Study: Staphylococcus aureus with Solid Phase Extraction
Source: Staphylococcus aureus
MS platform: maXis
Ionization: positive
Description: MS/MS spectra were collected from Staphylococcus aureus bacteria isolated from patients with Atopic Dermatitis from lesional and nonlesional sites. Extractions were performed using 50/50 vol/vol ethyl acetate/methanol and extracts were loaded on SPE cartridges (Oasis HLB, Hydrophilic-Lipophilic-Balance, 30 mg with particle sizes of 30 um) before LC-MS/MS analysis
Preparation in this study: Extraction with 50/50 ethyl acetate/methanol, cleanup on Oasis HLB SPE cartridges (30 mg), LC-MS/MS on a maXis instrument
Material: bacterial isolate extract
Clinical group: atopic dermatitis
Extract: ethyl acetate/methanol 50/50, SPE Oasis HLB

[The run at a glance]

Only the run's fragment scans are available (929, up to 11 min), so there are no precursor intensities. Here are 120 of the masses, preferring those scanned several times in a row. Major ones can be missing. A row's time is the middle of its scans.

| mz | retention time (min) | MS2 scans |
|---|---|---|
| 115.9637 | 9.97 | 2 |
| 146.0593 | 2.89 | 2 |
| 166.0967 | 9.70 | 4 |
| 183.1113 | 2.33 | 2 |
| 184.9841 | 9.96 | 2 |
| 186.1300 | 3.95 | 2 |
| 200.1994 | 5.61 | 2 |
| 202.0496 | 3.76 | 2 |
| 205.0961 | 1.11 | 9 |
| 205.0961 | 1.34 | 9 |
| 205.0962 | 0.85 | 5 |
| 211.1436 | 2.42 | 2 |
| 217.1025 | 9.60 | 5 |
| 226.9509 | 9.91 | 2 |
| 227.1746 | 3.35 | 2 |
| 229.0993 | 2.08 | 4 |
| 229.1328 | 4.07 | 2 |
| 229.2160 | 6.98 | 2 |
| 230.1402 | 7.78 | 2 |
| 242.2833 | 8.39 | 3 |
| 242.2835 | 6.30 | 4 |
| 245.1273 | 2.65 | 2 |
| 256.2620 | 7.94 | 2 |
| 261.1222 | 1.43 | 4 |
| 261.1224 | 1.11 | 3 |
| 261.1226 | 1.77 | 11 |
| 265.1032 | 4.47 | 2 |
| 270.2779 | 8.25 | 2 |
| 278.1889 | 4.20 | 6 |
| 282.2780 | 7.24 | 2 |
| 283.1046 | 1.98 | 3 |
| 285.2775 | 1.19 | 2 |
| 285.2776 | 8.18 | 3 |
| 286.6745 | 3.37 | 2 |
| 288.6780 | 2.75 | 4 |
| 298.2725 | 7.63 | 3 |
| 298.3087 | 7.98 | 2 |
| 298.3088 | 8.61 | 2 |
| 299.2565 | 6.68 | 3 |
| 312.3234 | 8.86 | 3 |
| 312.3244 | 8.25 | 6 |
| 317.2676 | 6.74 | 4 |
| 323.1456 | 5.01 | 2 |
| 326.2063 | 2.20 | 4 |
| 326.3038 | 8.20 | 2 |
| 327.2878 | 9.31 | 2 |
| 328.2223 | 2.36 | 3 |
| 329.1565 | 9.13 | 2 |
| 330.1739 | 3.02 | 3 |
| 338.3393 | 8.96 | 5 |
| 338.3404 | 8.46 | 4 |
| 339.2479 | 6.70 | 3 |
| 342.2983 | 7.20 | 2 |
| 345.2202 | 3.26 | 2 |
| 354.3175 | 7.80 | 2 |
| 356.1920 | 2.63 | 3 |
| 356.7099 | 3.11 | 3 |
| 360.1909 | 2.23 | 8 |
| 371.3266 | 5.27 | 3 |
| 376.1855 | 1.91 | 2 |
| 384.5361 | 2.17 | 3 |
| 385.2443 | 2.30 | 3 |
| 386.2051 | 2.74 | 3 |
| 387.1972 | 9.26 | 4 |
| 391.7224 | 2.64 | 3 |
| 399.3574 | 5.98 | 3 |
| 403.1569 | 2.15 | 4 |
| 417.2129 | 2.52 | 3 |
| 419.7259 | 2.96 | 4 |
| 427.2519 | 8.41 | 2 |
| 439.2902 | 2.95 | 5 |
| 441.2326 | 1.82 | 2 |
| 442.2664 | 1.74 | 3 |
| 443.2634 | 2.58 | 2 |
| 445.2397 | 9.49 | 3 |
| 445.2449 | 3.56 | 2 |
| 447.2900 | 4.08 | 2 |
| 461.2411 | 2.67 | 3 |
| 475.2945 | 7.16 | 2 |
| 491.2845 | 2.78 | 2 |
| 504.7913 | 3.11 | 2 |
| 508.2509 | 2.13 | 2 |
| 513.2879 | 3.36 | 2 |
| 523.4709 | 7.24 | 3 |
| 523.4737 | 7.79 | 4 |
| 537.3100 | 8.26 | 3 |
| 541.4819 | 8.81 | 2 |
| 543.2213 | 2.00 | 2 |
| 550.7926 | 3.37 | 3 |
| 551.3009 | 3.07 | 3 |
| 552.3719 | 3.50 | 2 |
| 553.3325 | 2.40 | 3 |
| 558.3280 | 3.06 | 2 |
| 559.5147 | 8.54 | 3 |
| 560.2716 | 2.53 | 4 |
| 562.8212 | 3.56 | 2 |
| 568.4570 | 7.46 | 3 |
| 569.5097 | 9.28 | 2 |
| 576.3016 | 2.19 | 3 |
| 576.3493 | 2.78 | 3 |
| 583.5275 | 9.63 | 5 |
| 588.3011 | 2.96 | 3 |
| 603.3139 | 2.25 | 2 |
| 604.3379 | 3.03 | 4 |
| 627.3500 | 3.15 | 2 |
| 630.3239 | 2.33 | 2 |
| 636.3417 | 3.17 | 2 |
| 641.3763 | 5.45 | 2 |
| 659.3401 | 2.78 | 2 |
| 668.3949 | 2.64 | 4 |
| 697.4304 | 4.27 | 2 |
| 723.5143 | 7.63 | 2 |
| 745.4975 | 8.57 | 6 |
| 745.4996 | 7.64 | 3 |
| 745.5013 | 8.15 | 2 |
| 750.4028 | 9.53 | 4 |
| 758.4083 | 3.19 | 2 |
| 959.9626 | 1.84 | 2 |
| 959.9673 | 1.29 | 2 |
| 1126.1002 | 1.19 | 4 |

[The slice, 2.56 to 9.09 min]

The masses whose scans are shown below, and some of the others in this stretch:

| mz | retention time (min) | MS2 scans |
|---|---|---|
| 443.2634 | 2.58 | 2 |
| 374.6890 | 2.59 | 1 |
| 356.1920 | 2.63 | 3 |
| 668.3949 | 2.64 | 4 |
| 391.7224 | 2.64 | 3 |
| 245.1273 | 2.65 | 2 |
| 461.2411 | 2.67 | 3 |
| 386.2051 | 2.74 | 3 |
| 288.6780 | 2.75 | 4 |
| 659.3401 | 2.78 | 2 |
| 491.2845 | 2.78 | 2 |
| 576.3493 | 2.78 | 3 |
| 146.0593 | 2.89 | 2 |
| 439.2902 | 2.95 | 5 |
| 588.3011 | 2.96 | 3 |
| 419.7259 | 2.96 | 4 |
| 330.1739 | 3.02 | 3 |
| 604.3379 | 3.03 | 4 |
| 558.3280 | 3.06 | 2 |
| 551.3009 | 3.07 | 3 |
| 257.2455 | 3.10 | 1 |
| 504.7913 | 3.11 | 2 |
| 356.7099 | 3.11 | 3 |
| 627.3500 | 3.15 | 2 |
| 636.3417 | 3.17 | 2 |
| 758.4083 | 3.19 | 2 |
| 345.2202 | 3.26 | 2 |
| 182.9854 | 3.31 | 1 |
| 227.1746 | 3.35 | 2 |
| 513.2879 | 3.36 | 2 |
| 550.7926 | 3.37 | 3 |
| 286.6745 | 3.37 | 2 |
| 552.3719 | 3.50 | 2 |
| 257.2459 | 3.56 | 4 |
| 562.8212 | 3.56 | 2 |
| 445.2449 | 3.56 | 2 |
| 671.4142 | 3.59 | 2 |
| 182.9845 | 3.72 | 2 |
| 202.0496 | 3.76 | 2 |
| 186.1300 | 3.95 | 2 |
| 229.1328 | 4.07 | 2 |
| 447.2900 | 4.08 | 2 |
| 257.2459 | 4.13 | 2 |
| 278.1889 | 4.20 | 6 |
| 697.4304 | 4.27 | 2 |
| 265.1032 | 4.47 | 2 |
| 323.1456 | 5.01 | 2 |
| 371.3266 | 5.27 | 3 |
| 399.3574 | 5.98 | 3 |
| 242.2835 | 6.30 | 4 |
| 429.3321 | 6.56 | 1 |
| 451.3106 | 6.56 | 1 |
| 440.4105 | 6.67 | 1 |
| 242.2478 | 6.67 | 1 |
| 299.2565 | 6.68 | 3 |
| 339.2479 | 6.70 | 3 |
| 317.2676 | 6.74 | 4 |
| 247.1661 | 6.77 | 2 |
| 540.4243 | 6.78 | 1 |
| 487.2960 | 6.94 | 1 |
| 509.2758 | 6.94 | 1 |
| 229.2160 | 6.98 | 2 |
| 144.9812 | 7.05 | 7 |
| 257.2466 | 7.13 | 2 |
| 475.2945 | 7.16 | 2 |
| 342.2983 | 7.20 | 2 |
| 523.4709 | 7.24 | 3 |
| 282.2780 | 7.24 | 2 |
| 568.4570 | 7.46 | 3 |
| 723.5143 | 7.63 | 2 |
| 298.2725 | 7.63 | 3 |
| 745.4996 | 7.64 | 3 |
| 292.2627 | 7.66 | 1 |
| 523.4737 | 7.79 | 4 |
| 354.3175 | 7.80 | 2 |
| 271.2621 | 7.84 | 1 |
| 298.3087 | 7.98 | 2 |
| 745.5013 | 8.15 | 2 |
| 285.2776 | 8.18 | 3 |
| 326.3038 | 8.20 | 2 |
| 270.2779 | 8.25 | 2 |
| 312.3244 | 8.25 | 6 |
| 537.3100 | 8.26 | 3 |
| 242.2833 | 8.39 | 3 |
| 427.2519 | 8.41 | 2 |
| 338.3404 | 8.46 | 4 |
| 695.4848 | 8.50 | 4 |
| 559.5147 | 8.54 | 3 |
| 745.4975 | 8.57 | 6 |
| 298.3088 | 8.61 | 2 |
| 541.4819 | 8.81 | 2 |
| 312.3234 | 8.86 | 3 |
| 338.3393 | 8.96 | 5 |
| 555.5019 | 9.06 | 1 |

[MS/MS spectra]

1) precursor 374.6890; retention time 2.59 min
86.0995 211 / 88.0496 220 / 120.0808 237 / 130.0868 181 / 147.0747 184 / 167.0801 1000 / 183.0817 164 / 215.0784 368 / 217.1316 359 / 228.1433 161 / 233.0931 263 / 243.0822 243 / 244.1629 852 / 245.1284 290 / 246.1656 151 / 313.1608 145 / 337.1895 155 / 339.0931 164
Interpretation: Low-mass fragments fit 147.0747 C5H11N2O3+, 120.0808 C8H10N+. Possible markers: 120.0808 (phenylalanine immonium).

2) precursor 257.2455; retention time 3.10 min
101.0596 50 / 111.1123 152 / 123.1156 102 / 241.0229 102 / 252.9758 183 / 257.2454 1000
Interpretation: Best ion formula, uncertain: C16H33O2+. This scan alone may not settle the call.

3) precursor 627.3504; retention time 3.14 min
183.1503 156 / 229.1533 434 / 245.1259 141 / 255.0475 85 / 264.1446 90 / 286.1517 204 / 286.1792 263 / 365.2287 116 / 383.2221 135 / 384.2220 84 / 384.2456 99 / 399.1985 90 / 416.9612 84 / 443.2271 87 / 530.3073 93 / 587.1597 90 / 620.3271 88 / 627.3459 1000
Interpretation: Ion C32H47N6O7+, likely [M+H]+ of C32H46N6O7; structure open.
Chance of each structure for C32H46N6O7 [M+H]+: Isoleucine, L-prolyl-phenylalanyl-prolylglycyl-prolyl-, CCC(C)C(NC(=O)C1CCCN1C(=O)CNC(=O)C1CCCN1C(=O)C(Cc1ccccc1)NC(=O)C1CCCN1)C(=O)O: 0.38; not listed: 0.62
Annotated peaks: m/z 183.1503 C10H19N2O+; m/z 229.1533 C11H21N2O3+; m/z 286.1792 C18H24NO2+; m/z 384.2220 C17H30N5O5+; m/z 627.3459 C32H47N6O7+ (precursor)

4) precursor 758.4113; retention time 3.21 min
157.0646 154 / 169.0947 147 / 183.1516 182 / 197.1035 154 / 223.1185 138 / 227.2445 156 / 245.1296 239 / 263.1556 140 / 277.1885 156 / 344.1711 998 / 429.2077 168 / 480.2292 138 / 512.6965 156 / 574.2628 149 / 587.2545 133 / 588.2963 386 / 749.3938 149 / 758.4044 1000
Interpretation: Ion C37H56N7O10+, likely [M+H]+ of C37H55N7O10; structure open. This scan alone may not settle the call.
Chance of each structure for C37H55N7O10 [M+H]+: CC(NC(=O)C(N)C(C)C)C(=O)N1CCCC1C(=O)NC(Cc1ccccc1)C(=O)N1CCCC1C(=O)NC(CCC(=O)O)C(=O)NC(C(=O)O)C(C)C (in silico): 0.16; not listed: 0.84
Annotated peaks: m/z 157.0646 C11H9O+; m/z 197.1035 C8H13N4O2+; m/z 263.1556 C18H19N2+; m/z 587.2545 C30H39N2O10+; m/z 758.4044 C37H56N7O10+ (precursor)

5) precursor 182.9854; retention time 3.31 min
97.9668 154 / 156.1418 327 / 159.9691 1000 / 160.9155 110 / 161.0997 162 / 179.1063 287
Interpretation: Likely inorganic or metal-containing ion.

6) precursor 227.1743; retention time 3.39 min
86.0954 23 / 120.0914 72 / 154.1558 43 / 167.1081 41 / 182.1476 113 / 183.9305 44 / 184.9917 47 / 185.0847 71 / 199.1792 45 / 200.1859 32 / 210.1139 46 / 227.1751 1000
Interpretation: Ion formula C12H23N2O2+; adduct and structure open. This scan alone may not settle the call.

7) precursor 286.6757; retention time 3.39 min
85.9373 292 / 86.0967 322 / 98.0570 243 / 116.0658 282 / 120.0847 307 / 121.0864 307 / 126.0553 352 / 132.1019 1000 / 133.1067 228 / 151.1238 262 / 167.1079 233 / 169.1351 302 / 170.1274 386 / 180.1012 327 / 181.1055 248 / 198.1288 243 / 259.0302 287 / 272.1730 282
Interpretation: Low-mass fragments fit 86.0967 C5H12N+. Possible markers: 86.0967 (leucine or isoleucine immonium).

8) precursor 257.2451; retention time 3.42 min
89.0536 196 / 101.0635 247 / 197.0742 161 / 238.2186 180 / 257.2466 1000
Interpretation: Best ion formula, uncertain: C16H33O2+. This scan alone may not settle the call.

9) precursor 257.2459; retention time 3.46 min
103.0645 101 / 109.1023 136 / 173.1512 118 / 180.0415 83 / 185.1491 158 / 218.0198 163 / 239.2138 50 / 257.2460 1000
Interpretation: Ion formula C16H33O2+; adduct and structure open. This scan alone may not settle the call.

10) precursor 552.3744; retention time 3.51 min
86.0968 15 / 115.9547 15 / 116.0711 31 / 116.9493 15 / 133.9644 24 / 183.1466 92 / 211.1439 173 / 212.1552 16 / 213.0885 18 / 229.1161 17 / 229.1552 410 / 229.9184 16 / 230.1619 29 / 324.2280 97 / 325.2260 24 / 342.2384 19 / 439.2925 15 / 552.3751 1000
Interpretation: Ion C28H50N5O6+, likely [M+H]+ of C28H49N5O6; structure open.
Chance of each structure for C28H49N5O6 [M+H]+: CC(C)CC(N)C(=O)N1CCCC1C(=O)NC(CC(C)C)C(=O)N1CCCC1C(=O)NC(CC(C)C)C(=O)O: 0.15; CCC(C)C(N)C(=O)N1CCCC1C(=O)NC(C(=O)N1CCCC1C(=O)NC(C(=O)O)C(C)CC)C(C)CC (in silico): 0.03; not listed: 0.82
Annotated peaks: m/z 116.0711 C5H10NO2+; m/z 211.1439 C11H19N2O2+; m/z 229.1161 C10H17N2O4+; m/z 324.2280 C17H30N3O3+; m/z 552.3751 C28H50N5O6+ (precursor)

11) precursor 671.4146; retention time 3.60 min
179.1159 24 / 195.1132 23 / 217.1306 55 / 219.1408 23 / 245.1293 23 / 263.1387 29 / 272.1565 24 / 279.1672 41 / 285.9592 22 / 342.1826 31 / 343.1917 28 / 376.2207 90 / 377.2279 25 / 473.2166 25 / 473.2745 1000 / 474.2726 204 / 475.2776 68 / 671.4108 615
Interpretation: Tentatively CC(C)CC(NC(=O)C(Cc1ccccc1)NC(=O)C1CCCN1C(=O)C1CCCN1C(=O)C(NC(=O)C(N)C(C)C)C(C)C)C(=O)O or a related isomer (C35H54N6O7, [M+H]+).
Annotated peaks: m/z 474.2726 C24H36N5O5+; m/z 671.4108 C35H55N6O7+ (precursor)

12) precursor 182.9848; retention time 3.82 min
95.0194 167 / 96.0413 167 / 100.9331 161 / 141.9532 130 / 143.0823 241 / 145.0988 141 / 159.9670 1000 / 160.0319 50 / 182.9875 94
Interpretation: Likely inorganic or metal-containing ion. This scan alone may not settle the call.

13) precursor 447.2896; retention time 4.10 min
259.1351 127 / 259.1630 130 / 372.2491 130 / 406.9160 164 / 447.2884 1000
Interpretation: Best ion formula, uncertain: C21H44NaO8+. Another ion of the same compound would help confirm this.

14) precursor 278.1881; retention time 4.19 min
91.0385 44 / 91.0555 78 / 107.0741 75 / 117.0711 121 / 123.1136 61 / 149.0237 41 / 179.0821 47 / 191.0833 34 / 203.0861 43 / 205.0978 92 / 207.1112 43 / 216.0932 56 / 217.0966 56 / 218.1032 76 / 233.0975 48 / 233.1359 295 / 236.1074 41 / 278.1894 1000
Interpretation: Ion formula C20H24N+; adduct and structure open.

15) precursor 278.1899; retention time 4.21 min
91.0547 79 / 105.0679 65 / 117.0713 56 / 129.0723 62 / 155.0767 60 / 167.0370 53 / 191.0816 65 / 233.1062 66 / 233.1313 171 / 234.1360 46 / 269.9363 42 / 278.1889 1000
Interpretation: Ion formula C20H24N+; adduct and structure open.

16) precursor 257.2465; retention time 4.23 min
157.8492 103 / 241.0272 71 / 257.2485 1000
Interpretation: Best ion formula, uncertain: C16H33O2+. This scan alone may not settle the call.

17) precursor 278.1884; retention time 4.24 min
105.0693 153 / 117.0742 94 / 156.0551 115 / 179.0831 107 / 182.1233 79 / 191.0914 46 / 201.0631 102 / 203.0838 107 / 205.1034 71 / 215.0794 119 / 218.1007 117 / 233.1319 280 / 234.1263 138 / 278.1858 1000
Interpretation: Ion formula C20H24N+; adduct and structure open.

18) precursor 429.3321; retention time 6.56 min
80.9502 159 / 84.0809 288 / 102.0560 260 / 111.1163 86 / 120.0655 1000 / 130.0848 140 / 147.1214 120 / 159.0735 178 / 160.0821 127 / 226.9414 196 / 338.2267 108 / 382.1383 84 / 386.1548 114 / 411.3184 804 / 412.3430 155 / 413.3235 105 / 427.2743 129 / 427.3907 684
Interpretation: Best ion formula, uncertain: C23H45N2O5+.
Annotated peaks: m/z 84.0809 C5H10N+; m/z 102.0560 C4H8NO2+; m/z 111.1163 C8H15+; m/z 120.0655 C4H10NO3+; m/z 130.0848 C6H12NO2+; m/z 411.3184 C23H43N2O4+ loss of H2O

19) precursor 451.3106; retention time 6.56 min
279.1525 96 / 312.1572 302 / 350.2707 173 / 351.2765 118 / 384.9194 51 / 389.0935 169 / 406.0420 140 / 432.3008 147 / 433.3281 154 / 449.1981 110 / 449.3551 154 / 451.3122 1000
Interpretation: Best ion formula, uncertain: C23H44N2NaO5+. Another ion of the same compound would help confirm this.

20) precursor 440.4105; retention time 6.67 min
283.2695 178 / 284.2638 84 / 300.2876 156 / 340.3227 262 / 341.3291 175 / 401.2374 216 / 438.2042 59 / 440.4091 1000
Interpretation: Ion C27H54NO3+, likely [M+H]+ of C27H53NO3; structure open. This scan alone may not settle the call.
Chance of each structure for C27H53NO3 [M+H]+: CCCCCCCCCCCCCCCC(=O)OCCN1C(C)(C)CC(O)CC1(C)C (in silico): 0.17; not listed: 0.83
Annotated peaks: m/z 300.2876 C18H38NO2+; m/z 340.3227 C21H42NO2+; m/z 440.4091 C27H54NO3+ (precursor)

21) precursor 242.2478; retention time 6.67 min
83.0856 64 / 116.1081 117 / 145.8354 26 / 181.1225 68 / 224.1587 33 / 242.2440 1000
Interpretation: Ion C15H32NO+, likely [M+H]+ of C15H31NO; structure open.
Chance of each structure for C15H31NO [M+H]+: N-tridecylacetamide, CCCCCCCCCCCCCNC(C)=O: 0.27; 4-methyl-N-(7-methyloctyl)pentanamide, CC(C)CCCCCCNC(=O)CCC(C)C: 0.09; N-nonylhexanamide, CCCCCCCCCNC(=O)CCCCC: 0.07; not listed: 0.57
Annotated peaks: m/z 83.0856 C6H11+; m/z 116.1081 C6H14NO+; m/z 242.2440 C15H32NO+ (precursor)

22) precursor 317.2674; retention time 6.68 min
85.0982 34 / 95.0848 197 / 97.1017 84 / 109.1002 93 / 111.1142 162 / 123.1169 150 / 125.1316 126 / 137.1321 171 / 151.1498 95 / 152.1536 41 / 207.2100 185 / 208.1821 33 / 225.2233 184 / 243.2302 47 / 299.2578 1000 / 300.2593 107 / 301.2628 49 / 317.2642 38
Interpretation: Probably MG 15:0, C18H36O4, as [M+H]+.
Annotated peaks: m/z 95.0848 C7H11+; m/z 97.1017 C7H13+; m/z 109.1002 C8H13+; m/z 123.1169 C9H15+; m/z 125.1316 C9H17+; m/z 137.1321 C10H17+; m/z 207.2100 C15H27+; m/z 243.2302 C15H31O2+ loss of C3H6O2; m/z 299.2578 C18H35O3+ loss of H2O; m/z 317.2642 C18H37O4+ (precursor)

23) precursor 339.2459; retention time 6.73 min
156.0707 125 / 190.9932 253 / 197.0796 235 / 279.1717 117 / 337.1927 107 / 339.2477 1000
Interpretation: Appears at about the same time as scan 22, and the two masses fit one molecule, C18H36O4, as [M+H]+ there and [M+Na]+ here. That would make the ion C18H36NaO4+.

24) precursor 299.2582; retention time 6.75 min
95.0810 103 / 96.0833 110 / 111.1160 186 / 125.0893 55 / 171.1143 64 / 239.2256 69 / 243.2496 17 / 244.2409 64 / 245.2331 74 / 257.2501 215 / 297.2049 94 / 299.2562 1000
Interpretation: Best ion formula, uncertain: C18H35O3+. This scan alone may not settle the call.

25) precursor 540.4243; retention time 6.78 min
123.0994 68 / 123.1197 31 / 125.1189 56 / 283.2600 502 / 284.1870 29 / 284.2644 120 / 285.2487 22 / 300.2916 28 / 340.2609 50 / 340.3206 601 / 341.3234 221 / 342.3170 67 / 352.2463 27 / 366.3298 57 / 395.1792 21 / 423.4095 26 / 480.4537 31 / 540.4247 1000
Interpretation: Ion C31H58NO6+, likely [M+H]+ of C31H57NO6; structure open.
Chance of each structure for C31H57NO6 [M+H]+: CCCCCCCCCCCCCCCC(=O)OCCN1C(C)(C)CC(OC(=O)CCC(=O)O)CC1(C)C (in silico): 0.23; not listed: 0.77
Annotated peaks: m/z 283.2600 C18H35O2+; m/z 284.1870 C15H26NO4+; m/z 300.2916 C18H38NO2+; m/z 340.3206 C21H42NO2+; m/z 352.2463 C20H34NO4+; m/z 540.4247 C31H58NO6+ (precursor)

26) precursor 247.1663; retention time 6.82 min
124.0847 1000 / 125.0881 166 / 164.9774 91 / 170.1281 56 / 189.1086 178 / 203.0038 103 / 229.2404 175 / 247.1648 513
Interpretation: Best ion formula, uncertain: C12H19N6+. This scan alone may not settle the call.
Annotated peaks: m/z 124.0847 C6H10N3+; m/z 247.1648 C12H19N6+ (precursor)

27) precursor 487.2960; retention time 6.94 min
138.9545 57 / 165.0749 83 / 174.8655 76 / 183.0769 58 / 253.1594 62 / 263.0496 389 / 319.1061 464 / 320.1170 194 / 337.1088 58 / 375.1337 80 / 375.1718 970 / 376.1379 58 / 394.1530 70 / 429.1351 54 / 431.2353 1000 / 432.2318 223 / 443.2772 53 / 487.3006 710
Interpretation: Tentatively CC(C)(C)c1cc2c(c(C(C)(C)C)c1)OP(=O)(O)Oc1c(cc(C(C)(C)C)cc1C(C)(C)C)C2 (C29H43O4P, [M+H]+). Likely class: Organic phosphoric acids and derivatives.
Chance of each structure for C29H43O4P [M+H]+: CC(C)(C)c1cc2c(c(C(C)(C)C)c1)OP(=O)(O)Oc1c(cc(C(C)(C)C)cc1C(C)(C)C)C2: 0.54; COP1(=O)Oc2c(cc(C(C)(C)C)cc2C(C)(C)C)-c2cc(C(C)(C)C)cc(C(C)(C)C)c2O1: 0.03; CC(C)(C)c1cc(C(C)(C)C)c2cc1Cc1cc(c(C(C)(C)C)cc1C(C)(C)C)OP(=O)(O)O2: 0.03; not listed: 0.40
Annotated peaks: m/z 183.0769 C6H16O4P+; m/z 253.1594 C18H21O+; m/z 319.1061 C17H20O4P+; m/z 375.1718 C21H28O4P+; m/z 431.2353 C25H36O4P+ loss of C4H8; m/z 487.3006 C29H44O4P+ (precursor)

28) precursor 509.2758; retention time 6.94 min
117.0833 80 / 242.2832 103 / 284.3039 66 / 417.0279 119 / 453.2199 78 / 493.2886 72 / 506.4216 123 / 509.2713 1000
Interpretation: Appears at about the same time as scan 27, and the two masses fit one molecule, C29H43O4P, as [M+H]+ there and [M+Na]+ here. So this ion is probably C29H43NaO4P+.

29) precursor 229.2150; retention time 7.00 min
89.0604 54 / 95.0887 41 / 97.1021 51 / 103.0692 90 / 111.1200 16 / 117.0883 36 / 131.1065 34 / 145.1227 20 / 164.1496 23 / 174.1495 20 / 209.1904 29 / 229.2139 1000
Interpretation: Best ion formula, uncertain: C14H29O2+.

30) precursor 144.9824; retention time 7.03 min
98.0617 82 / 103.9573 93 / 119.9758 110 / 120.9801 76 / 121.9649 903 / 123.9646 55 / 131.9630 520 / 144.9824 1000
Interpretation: Best ion formula, uncertain: C5H2N2NaS+. This scan alone may not settle the call. Some main peaks are unassigned, so the spectrum may be mixed.

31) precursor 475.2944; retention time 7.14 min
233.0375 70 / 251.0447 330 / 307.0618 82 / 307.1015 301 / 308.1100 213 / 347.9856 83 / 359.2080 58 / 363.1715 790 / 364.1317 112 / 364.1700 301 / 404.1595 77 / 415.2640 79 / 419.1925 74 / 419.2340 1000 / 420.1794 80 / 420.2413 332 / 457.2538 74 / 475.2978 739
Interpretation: Tentatively bis(2,4-ditert-butylphenyl) hydrogen phosphate, CC(C)(C)c1ccc(OP(=O)(O)Oc2ccc(C(C)(C)C)cc2C(C)(C)C)c(C(C)(C)C)c1 (C28H43O4P, [M+H]+). This scan alone may not settle the call.
Chance of each structure for C28H43O4P [M+H]+: bis(2,4-ditert-butylphenyl) hydrogen phosphate, CC(C)(C)c1ccc(OP(=O)(O)Oc2ccc(C(C)(C)C)cc2C(C)(C)C)c(C(C)(C)C)c1: 0.53; bis(3,5-ditert-butylphenyl) hydrogen phosphate, CC(C)(C)c1cc(OP(=O)(O)Oc2cc(C(C)(C)C)cc(C(C)(C)C)c2)cc(C(C)(C)C)c1: 0.03; not listed: 0.44
Annotated peaks: m/z 251.0447 C12H12O4P+; m/z 363.1715 C20H28O4P+; m/z 419.2340 C24H36O4P+ loss of C4H8; m/z 475.2978 C28H44O4P+ (precursor)

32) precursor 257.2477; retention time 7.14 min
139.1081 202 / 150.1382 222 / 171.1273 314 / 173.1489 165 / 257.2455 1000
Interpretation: Best ion formula, uncertain: C16H33O2+.

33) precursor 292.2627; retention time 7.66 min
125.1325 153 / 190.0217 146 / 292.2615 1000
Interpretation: Best ion formula, uncertain: C17H35NNaO+. Another ion of the same compound would help confirm this.
Annotated peaks: m/z 125.1325 C9H17+; m/z 292.2615 C17H35NNaO+ (precursor)

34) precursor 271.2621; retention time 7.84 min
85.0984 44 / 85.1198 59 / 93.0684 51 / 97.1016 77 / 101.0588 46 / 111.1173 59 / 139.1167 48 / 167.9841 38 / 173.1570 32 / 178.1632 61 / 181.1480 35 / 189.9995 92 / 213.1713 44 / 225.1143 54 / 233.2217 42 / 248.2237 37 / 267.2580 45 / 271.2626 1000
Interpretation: Low-mass fragments fit 111.1173 C8H15+, 97.1016 C7H13+.

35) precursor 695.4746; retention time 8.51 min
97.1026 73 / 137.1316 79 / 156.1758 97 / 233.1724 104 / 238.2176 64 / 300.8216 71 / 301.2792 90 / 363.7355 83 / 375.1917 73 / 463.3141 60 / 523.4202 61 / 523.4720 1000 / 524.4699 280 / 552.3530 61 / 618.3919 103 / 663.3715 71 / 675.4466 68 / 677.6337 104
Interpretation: Low-mass fragments fit 156.1758 C10H22N+, 97.1026 C7H13+.

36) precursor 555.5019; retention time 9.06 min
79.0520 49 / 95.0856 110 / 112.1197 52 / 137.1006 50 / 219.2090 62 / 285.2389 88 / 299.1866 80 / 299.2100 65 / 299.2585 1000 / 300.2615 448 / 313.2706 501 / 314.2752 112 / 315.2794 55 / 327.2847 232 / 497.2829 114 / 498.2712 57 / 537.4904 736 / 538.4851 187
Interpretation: Best ion formula, uncertain: C34H67O5+.
Annotated peaks: m/z 95.0856 C7H11+; m/z 219.2090 C16H27+; m/z 285.2389 C17H33O3+; m/z 299.2585 C18H35O3+; m/z 313.2706 C19H37O3+; m/z 327.2847 C20H39O3+; m/z 537.4904 C34H65O4+ loss of H2O

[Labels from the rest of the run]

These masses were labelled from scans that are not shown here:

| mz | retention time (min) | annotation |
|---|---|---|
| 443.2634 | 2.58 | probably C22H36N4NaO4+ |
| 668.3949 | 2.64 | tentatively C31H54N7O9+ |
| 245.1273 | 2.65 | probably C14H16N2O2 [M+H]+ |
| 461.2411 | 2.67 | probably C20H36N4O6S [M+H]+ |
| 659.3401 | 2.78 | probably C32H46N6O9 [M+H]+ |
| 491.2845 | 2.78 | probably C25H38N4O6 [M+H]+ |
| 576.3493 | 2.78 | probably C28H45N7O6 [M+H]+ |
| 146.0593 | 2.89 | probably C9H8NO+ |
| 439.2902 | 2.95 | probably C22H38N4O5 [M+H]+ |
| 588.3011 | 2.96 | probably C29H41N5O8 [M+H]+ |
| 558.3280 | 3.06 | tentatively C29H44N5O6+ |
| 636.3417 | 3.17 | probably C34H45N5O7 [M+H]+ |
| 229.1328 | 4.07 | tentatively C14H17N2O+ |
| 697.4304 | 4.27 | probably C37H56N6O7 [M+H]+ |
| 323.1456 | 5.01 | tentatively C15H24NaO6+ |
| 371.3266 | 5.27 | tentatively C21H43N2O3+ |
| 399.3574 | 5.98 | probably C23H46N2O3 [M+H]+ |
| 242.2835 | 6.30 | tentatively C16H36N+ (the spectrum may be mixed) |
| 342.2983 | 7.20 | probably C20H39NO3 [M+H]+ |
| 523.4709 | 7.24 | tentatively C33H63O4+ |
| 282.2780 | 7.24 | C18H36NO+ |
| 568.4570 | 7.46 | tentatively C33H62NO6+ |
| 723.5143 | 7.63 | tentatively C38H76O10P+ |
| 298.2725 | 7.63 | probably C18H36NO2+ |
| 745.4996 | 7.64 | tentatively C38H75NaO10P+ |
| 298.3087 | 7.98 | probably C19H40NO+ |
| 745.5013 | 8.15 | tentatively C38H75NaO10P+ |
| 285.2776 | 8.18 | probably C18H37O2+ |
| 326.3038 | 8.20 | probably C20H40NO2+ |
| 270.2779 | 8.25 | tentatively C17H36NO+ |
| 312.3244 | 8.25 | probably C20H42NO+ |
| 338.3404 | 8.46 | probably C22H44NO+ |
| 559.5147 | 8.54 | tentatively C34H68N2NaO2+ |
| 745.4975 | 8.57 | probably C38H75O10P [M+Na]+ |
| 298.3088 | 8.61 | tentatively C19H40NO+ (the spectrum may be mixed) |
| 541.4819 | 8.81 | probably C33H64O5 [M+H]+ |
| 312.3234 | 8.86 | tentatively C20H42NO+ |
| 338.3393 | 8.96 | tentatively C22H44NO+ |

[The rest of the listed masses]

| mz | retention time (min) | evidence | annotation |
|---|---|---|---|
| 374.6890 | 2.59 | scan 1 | no label |
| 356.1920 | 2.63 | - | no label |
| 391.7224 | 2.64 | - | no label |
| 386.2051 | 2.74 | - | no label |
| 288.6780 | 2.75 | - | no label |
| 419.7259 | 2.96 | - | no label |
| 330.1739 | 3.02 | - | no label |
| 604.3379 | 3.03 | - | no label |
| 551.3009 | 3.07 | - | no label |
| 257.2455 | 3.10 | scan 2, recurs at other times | tentatively C16H33O2+ (perhaps background, or a peak's tail) |
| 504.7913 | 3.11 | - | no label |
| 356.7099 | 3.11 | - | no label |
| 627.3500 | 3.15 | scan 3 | probably C32H46N6O7 [M+H]+ |
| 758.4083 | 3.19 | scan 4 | probably C37H55N7O10 [M+H]+ |
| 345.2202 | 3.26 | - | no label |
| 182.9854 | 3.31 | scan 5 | probably an inorganic or metal-containing ion |
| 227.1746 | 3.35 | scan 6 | probably C12H23N2O2+ |
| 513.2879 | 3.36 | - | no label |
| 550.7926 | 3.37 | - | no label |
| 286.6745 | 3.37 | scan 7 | no label |
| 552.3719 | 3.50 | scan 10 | probably C28H49N5O6 [M+H]+ |
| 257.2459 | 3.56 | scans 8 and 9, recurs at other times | tentatively C16H33O2+ (perhaps background, or a peak's tail) |
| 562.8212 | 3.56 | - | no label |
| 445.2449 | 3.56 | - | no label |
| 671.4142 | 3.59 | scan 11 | tentatively CC(C)CC(NC(=O)C(Cc1ccccc1)NC(=O)C1CCCN1C(=O)C1CCCN1C(=O)C(NC(=O)C(N)C(C)C)C(C)C)C(=O)O or an isomer, C35H54N6O7 [M+H]+ |
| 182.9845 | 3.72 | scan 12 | probably an inorganic or metal-containing ion |
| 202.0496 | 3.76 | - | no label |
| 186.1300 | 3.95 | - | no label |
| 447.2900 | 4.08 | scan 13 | tentatively C21H44NaO8+ |
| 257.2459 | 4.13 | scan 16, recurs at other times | tentatively C16H33O2+ (perhaps background, or a peak's tail) |
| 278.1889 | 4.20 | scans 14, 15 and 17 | probably C20H24N+ |
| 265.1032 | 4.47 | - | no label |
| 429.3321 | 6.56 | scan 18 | tentatively C23H45N2O5+ |
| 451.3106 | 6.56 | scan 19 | tentatively C23H44N2NaO5+ |
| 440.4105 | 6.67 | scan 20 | probably C27H53NO3 [M+H]+ |
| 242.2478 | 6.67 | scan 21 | probably C15H31NO [M+H]+ |
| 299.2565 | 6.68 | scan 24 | tentatively C18H35O3+ |
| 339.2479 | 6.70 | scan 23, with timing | probably [M+Na]+ of the molecule that gives 317.2676 (likely MG 15:0) |
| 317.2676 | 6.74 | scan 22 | likely MG 15:0, C18H36O4 [M+H]+ |
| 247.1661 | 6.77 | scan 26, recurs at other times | tentatively C12H19N6+ (perhaps background, or a peak's tail) |
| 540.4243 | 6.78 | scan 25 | probably C31H57NO6 [M+H]+ |
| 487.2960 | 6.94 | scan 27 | tentatively CC(C)(C)c1cc2c(c(C(C)(C)C)c1)OP(=O)(O)Oc1c(cc(C(C)(C)C)cc1C(C)(C)C)C2, C29H43O4P [M+H]+, usually a lab contaminant |
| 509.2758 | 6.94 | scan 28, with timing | probably [M+Na]+ of the molecule that gives 487.2960 (C29H43O4P), usually a lab contaminant |
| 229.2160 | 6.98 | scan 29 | tentatively C14H29O2+ |
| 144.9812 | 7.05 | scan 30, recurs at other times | tentatively C5H2N2NaS+ (the spectrum may be mixed) (perhaps background, or a peak's tail) |
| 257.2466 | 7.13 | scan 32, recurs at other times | tentatively C16H33O2+ (perhaps background, or a peak's tail) |
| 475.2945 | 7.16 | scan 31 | tentatively bis(2,4-ditert-butylphenyl) hydrogen phosphate, C28H43O4P [M+H]+, usually a lab contaminant |
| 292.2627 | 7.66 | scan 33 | tentatively C17H35NNaO+ |
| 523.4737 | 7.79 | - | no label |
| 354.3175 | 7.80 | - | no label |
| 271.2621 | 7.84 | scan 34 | no label |
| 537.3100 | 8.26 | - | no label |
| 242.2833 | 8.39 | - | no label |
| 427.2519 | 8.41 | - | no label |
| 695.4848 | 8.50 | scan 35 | no label |
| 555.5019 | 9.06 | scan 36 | tentatively C34H67O5+ |

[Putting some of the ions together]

- At 6.74 min, 2 masses probably come from one molecule, likely MG 15:0 (C18H36O4): 317.2676 [M+H]+ and 339.2479 [M+Na]+.
- At 6.94 min, 2 masses probably come from one molecule, tentatively CC(C)(C)c1cc2c(c(C(C)(C)C)c1)OP(=O)(O)Oc1c(cc(C(C)(C)C)cc1C(C)(C)C)C2 (C29H43O4P), usually a lab contaminant: 487.2960 [M+H]+ and 509.2758 [M+Na]+.